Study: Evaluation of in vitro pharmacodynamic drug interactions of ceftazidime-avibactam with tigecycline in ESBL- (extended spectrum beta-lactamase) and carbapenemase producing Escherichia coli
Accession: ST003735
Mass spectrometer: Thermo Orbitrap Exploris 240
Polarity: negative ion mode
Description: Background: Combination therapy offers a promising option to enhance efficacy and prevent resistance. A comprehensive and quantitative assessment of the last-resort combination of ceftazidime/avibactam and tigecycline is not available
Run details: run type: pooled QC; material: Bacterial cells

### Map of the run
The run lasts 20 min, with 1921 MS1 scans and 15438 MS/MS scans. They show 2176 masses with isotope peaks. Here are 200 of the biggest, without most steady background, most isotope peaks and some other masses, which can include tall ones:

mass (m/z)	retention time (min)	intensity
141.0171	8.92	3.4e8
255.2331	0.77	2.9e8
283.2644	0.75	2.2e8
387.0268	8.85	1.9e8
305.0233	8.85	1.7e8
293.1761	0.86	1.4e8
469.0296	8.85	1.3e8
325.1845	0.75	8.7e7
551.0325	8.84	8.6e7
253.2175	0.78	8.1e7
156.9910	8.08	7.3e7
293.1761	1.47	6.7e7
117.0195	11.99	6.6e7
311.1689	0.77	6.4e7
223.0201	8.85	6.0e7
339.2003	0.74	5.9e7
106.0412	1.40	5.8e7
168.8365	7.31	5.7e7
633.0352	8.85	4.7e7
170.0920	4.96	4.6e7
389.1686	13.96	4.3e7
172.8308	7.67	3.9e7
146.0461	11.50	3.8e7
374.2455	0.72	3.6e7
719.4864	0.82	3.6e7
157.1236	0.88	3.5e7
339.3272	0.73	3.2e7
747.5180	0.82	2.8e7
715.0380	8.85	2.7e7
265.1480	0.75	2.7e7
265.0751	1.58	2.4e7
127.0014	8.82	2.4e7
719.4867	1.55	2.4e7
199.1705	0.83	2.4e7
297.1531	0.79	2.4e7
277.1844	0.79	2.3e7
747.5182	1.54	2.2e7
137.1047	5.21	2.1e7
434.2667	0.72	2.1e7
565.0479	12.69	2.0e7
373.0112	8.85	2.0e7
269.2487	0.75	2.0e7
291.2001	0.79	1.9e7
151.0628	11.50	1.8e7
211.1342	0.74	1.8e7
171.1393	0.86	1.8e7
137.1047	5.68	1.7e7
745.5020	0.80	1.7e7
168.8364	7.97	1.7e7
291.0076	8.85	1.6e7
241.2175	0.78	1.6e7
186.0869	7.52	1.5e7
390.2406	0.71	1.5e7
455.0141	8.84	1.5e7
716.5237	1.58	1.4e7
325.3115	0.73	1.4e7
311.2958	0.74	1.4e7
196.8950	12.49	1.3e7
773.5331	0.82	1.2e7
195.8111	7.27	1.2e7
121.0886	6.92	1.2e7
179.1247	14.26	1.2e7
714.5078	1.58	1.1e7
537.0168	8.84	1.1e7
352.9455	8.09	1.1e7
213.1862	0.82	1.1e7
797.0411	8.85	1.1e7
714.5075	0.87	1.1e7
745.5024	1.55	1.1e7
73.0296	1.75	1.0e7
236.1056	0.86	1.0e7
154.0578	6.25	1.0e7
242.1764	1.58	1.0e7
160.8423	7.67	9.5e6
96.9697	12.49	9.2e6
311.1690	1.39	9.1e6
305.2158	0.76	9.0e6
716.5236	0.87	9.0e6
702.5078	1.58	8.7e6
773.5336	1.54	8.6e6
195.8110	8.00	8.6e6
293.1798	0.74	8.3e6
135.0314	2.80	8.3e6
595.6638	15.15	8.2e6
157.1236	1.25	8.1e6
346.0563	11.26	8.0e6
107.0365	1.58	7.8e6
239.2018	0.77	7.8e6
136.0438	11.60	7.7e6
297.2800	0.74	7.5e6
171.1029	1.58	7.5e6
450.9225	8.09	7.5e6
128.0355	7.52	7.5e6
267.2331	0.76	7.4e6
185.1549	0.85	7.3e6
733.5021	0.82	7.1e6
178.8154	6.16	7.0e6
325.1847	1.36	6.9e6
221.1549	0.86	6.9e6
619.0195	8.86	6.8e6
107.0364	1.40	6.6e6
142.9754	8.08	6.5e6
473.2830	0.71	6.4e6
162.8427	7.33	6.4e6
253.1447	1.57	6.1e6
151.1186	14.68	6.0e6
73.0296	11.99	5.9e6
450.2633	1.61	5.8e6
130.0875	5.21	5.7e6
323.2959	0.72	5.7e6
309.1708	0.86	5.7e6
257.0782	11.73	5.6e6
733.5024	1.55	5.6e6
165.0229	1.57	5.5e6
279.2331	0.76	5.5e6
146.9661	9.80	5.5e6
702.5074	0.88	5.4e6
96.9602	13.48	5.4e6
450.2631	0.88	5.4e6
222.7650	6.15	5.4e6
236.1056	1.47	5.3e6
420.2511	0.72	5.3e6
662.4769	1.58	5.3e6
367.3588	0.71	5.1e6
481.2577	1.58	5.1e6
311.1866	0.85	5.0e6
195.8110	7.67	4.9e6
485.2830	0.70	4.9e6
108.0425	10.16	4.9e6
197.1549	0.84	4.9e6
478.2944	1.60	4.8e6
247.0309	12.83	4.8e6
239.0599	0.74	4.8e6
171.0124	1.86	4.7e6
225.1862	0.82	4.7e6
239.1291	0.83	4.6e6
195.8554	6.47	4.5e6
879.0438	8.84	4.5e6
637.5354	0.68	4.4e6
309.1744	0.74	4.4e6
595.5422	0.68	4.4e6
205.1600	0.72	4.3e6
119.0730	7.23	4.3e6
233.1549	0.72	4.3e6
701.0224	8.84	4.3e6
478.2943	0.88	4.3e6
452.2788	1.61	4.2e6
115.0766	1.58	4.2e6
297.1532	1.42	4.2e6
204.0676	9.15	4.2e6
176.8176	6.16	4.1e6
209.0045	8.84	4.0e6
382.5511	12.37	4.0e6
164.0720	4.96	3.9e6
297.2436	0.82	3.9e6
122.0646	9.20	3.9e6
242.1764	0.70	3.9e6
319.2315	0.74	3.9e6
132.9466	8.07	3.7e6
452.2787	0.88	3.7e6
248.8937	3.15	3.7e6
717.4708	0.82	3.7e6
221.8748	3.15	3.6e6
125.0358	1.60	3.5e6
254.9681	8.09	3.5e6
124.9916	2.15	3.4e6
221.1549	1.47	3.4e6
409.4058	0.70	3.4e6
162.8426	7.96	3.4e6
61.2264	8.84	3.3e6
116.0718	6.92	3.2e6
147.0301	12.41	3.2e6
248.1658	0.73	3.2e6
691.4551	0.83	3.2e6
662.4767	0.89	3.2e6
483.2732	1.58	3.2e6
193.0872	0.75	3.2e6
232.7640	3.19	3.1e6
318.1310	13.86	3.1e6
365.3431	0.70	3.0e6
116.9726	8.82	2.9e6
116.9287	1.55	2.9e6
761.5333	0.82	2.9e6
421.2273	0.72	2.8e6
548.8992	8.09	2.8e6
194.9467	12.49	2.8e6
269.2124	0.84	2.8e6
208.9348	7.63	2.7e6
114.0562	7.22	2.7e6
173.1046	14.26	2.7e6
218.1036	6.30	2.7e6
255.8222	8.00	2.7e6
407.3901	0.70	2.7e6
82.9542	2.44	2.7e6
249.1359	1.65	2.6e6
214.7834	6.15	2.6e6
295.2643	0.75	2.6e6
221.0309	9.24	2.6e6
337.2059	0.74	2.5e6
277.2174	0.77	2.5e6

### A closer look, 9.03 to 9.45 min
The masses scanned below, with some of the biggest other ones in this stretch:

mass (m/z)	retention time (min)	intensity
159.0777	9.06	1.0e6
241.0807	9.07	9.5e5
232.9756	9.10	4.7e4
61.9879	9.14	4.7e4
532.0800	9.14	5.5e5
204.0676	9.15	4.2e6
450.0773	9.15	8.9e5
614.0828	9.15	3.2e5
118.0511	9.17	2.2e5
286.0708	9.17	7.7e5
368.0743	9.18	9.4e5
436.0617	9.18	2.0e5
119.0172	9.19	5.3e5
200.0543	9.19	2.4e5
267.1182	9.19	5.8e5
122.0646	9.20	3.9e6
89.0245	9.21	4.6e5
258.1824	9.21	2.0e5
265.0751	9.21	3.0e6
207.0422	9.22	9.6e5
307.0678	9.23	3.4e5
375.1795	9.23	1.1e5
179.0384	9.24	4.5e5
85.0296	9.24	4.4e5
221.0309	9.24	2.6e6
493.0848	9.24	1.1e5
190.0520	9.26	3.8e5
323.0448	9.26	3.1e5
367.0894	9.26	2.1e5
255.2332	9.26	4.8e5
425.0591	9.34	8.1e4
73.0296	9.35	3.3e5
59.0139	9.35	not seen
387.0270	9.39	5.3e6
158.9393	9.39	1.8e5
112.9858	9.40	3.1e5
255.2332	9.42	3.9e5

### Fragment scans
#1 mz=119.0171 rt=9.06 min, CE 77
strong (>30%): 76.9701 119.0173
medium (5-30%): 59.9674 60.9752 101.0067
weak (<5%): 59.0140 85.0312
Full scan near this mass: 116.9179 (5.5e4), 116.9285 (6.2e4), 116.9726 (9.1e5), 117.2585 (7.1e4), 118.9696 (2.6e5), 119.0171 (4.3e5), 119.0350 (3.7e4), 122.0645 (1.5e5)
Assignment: Tentative composition C4H7O2S-. Likely class: Sulfonyls.
Fragment ions: 59.0140 C2H3O2- (C2H4S lost); 60.9752 CHOS- (C3H6O lost); 76.9701 CHO2S- (C3H6 lost); 101.0067 C4H5OS- (H2O lost); 119.0173 precursor

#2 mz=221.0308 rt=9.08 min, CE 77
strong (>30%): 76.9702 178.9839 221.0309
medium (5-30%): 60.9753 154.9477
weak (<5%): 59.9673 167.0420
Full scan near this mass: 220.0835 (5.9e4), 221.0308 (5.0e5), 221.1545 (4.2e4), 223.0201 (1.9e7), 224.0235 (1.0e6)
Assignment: Likely inorganic or metal-containing ion.

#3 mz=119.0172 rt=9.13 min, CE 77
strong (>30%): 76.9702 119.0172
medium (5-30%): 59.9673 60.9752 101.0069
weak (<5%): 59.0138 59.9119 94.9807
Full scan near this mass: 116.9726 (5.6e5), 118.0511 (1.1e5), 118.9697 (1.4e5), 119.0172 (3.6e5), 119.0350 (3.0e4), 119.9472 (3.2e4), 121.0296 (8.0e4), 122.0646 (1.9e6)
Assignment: Tentative composition C4H7O2S-.
Fragment ions: 59.0138 C2H3O2- (C2H4S lost); 60.9752 CHOS- (C3H6O lost); 76.9702 CHO2S- (C3H6 lost); 101.0069 C4H5OS- (H2O lost); 119.0172 precursor

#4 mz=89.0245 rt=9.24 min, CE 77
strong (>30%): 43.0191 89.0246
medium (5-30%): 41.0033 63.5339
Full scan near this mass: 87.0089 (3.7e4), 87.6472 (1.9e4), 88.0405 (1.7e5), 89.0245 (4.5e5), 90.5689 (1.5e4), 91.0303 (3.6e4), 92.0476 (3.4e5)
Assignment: Ion formula C3H5O3-; adduct and structure open.
Fragment ions: 41.0033 C2HO- (CH4O2 lost); 43.0191 C2H3O- (CH2O2 lost); 89.0246 precursor

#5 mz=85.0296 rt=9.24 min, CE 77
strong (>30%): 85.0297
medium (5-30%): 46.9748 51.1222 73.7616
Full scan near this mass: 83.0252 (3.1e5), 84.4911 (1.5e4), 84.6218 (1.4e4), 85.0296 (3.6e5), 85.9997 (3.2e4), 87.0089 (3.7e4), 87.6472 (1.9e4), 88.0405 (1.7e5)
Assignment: Ion formula C4H5O2-; adduct and structure open. This scan alone may not settle the call.

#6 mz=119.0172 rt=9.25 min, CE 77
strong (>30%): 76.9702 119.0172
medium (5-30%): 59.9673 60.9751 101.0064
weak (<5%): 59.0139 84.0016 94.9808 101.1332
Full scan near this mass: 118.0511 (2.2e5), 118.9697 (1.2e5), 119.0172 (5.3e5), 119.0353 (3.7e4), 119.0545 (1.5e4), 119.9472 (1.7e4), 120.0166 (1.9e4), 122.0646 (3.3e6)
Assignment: Tentative composition C4H7O2S-. Likely class: Sulfonyls.
Fragment ions: 59.0139 C2H3O2- (C2H4S lost); 60.9751 CHOS- (C3H6O lost); 76.9702 CHO2S- (C3H6 lost); 101.0064 C4H5OS- (H2O lost); 119.0172 precursor

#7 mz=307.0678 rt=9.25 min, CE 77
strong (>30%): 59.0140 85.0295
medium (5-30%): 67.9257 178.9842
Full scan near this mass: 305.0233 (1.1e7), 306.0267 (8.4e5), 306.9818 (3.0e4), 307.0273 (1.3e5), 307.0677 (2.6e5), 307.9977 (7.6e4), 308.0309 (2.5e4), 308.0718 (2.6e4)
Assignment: Tentative composition C11H15O10-. This scan alone may not settle the call.
Candidates for C11H16O10 [M-H]-, with the chance of each: diacetyl 2-(2,3-dihydroxypropoxy)-3-hydroxybutanedioate, CC(=O)OC(=O)C(O)C(OCC(O)CO)C(=O)OC(C)=O (0.09); C=C(CC(=O)O)C(=O)OC(C(=O)O)C(O)C(O)C(O)CO (0.03); CC(=O)OC(C(=O)O)C(OC(C)=O)C(=O)OC(CO)CO (0.03); other (0.85)
Fragment ions: 59.0140 C2H3O2-; 85.0295 C4H5O2-; 178.9842 C4H3O8- (C7H12O2 lost)

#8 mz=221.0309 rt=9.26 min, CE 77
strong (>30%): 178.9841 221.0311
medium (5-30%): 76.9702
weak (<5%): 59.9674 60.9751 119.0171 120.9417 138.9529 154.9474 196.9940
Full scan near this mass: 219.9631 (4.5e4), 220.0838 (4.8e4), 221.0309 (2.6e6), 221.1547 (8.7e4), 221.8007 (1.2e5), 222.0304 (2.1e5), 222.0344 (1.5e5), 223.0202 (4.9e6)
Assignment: Likely inorganic or metal-containing ion.

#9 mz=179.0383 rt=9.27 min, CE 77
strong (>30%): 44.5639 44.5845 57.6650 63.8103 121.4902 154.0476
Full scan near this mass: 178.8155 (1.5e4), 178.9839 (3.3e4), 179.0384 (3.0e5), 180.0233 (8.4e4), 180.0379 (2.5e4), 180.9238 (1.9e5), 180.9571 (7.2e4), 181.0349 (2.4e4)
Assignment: Ion formula C6H11O4S-; adduct and structure open. This scan alone may not settle the call. Much of the strong signal is not assigned to this ion.

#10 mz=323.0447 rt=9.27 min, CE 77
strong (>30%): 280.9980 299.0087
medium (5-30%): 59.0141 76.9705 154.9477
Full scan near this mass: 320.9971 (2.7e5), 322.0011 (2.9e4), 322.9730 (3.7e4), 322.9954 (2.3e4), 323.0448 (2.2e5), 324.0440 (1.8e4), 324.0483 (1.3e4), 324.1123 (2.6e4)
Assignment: Precursor loses C3H6 to 280.9980. No confident formula. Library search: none.

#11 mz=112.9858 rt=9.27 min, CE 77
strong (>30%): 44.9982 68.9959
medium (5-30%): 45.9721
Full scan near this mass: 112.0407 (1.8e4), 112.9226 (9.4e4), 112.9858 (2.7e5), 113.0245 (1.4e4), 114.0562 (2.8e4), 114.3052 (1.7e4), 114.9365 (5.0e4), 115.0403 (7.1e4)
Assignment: Ion formula C2F3O2-; adduct and structure open. This scan alone may not settle the call.

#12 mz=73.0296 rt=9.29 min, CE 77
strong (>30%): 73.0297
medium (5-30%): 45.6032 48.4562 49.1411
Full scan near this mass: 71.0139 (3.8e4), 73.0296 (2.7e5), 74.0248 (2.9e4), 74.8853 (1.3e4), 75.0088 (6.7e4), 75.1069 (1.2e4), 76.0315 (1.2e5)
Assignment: Ion formula C3H5O2-; adduct and structure open. This scan alone may not settle the call.

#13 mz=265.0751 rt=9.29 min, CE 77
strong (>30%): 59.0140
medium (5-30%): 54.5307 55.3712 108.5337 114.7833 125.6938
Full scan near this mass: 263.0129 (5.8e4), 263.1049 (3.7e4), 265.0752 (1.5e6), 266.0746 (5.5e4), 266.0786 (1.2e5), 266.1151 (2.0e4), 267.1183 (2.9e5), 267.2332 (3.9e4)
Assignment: Ion C10H17O6S-, likely [M-H]- of C10H18O6S; structure open. This scan alone may not settle the call.
Fragment ions: 59.0140 C2H3O2-

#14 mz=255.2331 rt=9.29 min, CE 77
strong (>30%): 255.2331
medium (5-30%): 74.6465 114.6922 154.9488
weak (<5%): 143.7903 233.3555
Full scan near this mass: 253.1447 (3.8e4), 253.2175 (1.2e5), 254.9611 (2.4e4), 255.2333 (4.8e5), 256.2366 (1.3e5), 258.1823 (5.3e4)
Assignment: Ion formula C16H31O2-; adduct and structure open. This scan alone may not settle the call.

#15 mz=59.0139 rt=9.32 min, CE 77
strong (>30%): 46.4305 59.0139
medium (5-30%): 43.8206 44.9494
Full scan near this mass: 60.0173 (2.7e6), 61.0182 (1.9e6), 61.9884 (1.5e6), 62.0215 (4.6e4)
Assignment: Ion formula C2H3O2-; adduct and structure open. This scan alone may not settle the call.

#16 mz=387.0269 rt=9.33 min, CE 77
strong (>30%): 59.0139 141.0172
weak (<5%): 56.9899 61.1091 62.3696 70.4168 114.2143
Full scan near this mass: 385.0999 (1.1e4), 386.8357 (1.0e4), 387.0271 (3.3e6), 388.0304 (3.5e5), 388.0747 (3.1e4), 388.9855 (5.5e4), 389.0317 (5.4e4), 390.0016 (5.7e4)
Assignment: Likely salt cluster ion: C10H15O10Na4-. This scan alone may not settle the call.

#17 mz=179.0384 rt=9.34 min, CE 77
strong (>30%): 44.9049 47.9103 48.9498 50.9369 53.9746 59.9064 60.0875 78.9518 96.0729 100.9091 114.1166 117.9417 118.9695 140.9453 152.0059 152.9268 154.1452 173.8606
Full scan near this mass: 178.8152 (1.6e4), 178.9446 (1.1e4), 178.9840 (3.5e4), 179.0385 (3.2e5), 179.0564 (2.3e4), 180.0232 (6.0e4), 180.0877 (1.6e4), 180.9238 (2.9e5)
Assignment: Likely inorganic or metal-containing ion.

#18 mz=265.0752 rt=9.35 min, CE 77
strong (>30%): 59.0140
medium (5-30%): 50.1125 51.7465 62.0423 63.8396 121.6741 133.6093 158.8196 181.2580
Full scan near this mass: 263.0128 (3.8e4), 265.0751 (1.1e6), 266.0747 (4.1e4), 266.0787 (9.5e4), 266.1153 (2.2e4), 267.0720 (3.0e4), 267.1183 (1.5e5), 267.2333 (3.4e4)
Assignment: Tentative composition C10H17O6S-.
Fragment ions: 59.0140 C2H3O2-

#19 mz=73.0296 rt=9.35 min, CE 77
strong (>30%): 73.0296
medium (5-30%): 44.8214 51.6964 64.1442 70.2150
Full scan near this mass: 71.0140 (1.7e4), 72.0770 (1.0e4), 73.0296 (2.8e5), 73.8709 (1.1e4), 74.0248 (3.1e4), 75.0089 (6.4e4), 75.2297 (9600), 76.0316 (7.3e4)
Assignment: Tentative composition C3H5O2-. This scan alone may not settle the call.

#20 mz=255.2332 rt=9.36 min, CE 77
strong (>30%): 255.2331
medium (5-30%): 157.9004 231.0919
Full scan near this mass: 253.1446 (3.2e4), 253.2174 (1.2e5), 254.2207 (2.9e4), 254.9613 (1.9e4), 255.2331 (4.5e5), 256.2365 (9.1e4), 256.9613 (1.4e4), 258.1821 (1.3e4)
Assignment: Tentative composition C16H31O2-. This scan alone may not settle the call.

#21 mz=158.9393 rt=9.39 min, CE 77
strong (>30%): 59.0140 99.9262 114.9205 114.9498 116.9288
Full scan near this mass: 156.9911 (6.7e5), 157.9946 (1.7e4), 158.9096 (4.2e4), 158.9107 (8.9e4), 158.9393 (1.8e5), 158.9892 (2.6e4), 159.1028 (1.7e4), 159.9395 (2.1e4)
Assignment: Likely inorganic or metal-containing ion.

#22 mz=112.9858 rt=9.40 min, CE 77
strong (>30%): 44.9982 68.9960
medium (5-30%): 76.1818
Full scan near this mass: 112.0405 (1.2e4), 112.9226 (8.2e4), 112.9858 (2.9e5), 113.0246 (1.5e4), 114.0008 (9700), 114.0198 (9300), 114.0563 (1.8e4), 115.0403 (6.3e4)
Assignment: Ion formula C2F3O2-; adduct and structure open.

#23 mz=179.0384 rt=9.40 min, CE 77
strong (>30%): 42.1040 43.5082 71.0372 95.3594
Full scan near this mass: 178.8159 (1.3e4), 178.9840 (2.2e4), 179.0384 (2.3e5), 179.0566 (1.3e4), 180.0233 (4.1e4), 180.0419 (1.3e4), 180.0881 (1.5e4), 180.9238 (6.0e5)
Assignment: Tentative composition C6H11O4S-. This scan alone may not settle the call. Much of the strong signal is not assigned to this ion.

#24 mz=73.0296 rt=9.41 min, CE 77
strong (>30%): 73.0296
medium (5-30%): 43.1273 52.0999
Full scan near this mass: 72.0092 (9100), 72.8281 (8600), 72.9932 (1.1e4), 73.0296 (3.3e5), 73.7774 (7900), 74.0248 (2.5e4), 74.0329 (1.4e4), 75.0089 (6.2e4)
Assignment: Ion formula C3H5O2-; adduct and structure open. This scan alone may not settle the call.

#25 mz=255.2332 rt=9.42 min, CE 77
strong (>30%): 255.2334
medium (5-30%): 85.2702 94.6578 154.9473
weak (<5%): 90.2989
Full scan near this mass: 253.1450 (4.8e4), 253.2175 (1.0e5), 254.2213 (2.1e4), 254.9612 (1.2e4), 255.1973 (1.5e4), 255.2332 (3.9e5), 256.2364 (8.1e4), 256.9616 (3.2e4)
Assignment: Ion formula C16H31O2-; adduct and structure open. This scan alone may not settle the call.

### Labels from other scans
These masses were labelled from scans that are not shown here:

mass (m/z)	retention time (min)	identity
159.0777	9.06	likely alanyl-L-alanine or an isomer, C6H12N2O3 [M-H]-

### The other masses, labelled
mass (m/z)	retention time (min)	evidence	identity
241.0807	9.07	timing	probably [M-H+CH3COONa]- of the molecule that gives 159.0777 (likely alanyl-L-alanine or an isomer)
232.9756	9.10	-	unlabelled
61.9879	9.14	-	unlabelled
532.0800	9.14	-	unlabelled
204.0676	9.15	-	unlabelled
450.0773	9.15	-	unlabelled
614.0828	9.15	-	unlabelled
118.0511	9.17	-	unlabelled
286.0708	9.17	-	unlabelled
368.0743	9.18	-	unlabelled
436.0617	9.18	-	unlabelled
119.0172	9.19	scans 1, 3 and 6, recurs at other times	tentatively C4H7O2S- (perhaps background, or a peak's tail)
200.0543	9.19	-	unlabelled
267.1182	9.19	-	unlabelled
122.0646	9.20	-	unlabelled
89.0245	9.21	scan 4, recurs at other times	C3H5O3- (perhaps background, or a peak's tail)
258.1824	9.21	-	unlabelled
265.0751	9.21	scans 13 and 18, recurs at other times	probably C10H18O6S [M-H]- (perhaps background, or a peak's tail)
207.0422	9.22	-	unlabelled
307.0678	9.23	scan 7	tentatively C11H15O10-
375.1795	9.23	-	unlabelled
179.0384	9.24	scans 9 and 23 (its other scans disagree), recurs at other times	probably C6H11O4S- (the spectrum may be mixed) (perhaps background, or a peak's tail)
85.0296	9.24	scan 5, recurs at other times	probably C4H5O2- (perhaps background, or a peak's tail)
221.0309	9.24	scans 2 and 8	probably an inorganic or metal-containing ion
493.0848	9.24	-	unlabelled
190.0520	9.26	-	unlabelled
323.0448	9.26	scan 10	unlabelled
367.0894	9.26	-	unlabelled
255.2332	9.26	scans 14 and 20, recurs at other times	probably C16H31O2- (perhaps background, or a peak's tail)
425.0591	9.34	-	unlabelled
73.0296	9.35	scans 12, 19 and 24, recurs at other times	probably C3H5O2- (perhaps background, or a peak's tail)
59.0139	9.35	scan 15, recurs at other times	probably C2H3O2- (not in the survey scan, so doubtful) (perhaps background, or a peak's tail)
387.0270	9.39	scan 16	probably a salt cluster ion
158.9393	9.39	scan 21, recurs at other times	probably an inorganic or metal-containing ion (perhaps background, or a peak's tail)
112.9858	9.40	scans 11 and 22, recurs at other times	probably C2F3O2- (perhaps background, or a peak's tail)
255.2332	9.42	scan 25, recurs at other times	probably C16H31O2- (perhaps background, or a peak's tail)

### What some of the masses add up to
- At 9.06 min, 2 masses probably come from one molecule, likely alanyl-L-alanine or an isomer (C6H12N2O3): 159.0777 [M-H]- and 241.0807 [M-H+CH3COONa]-.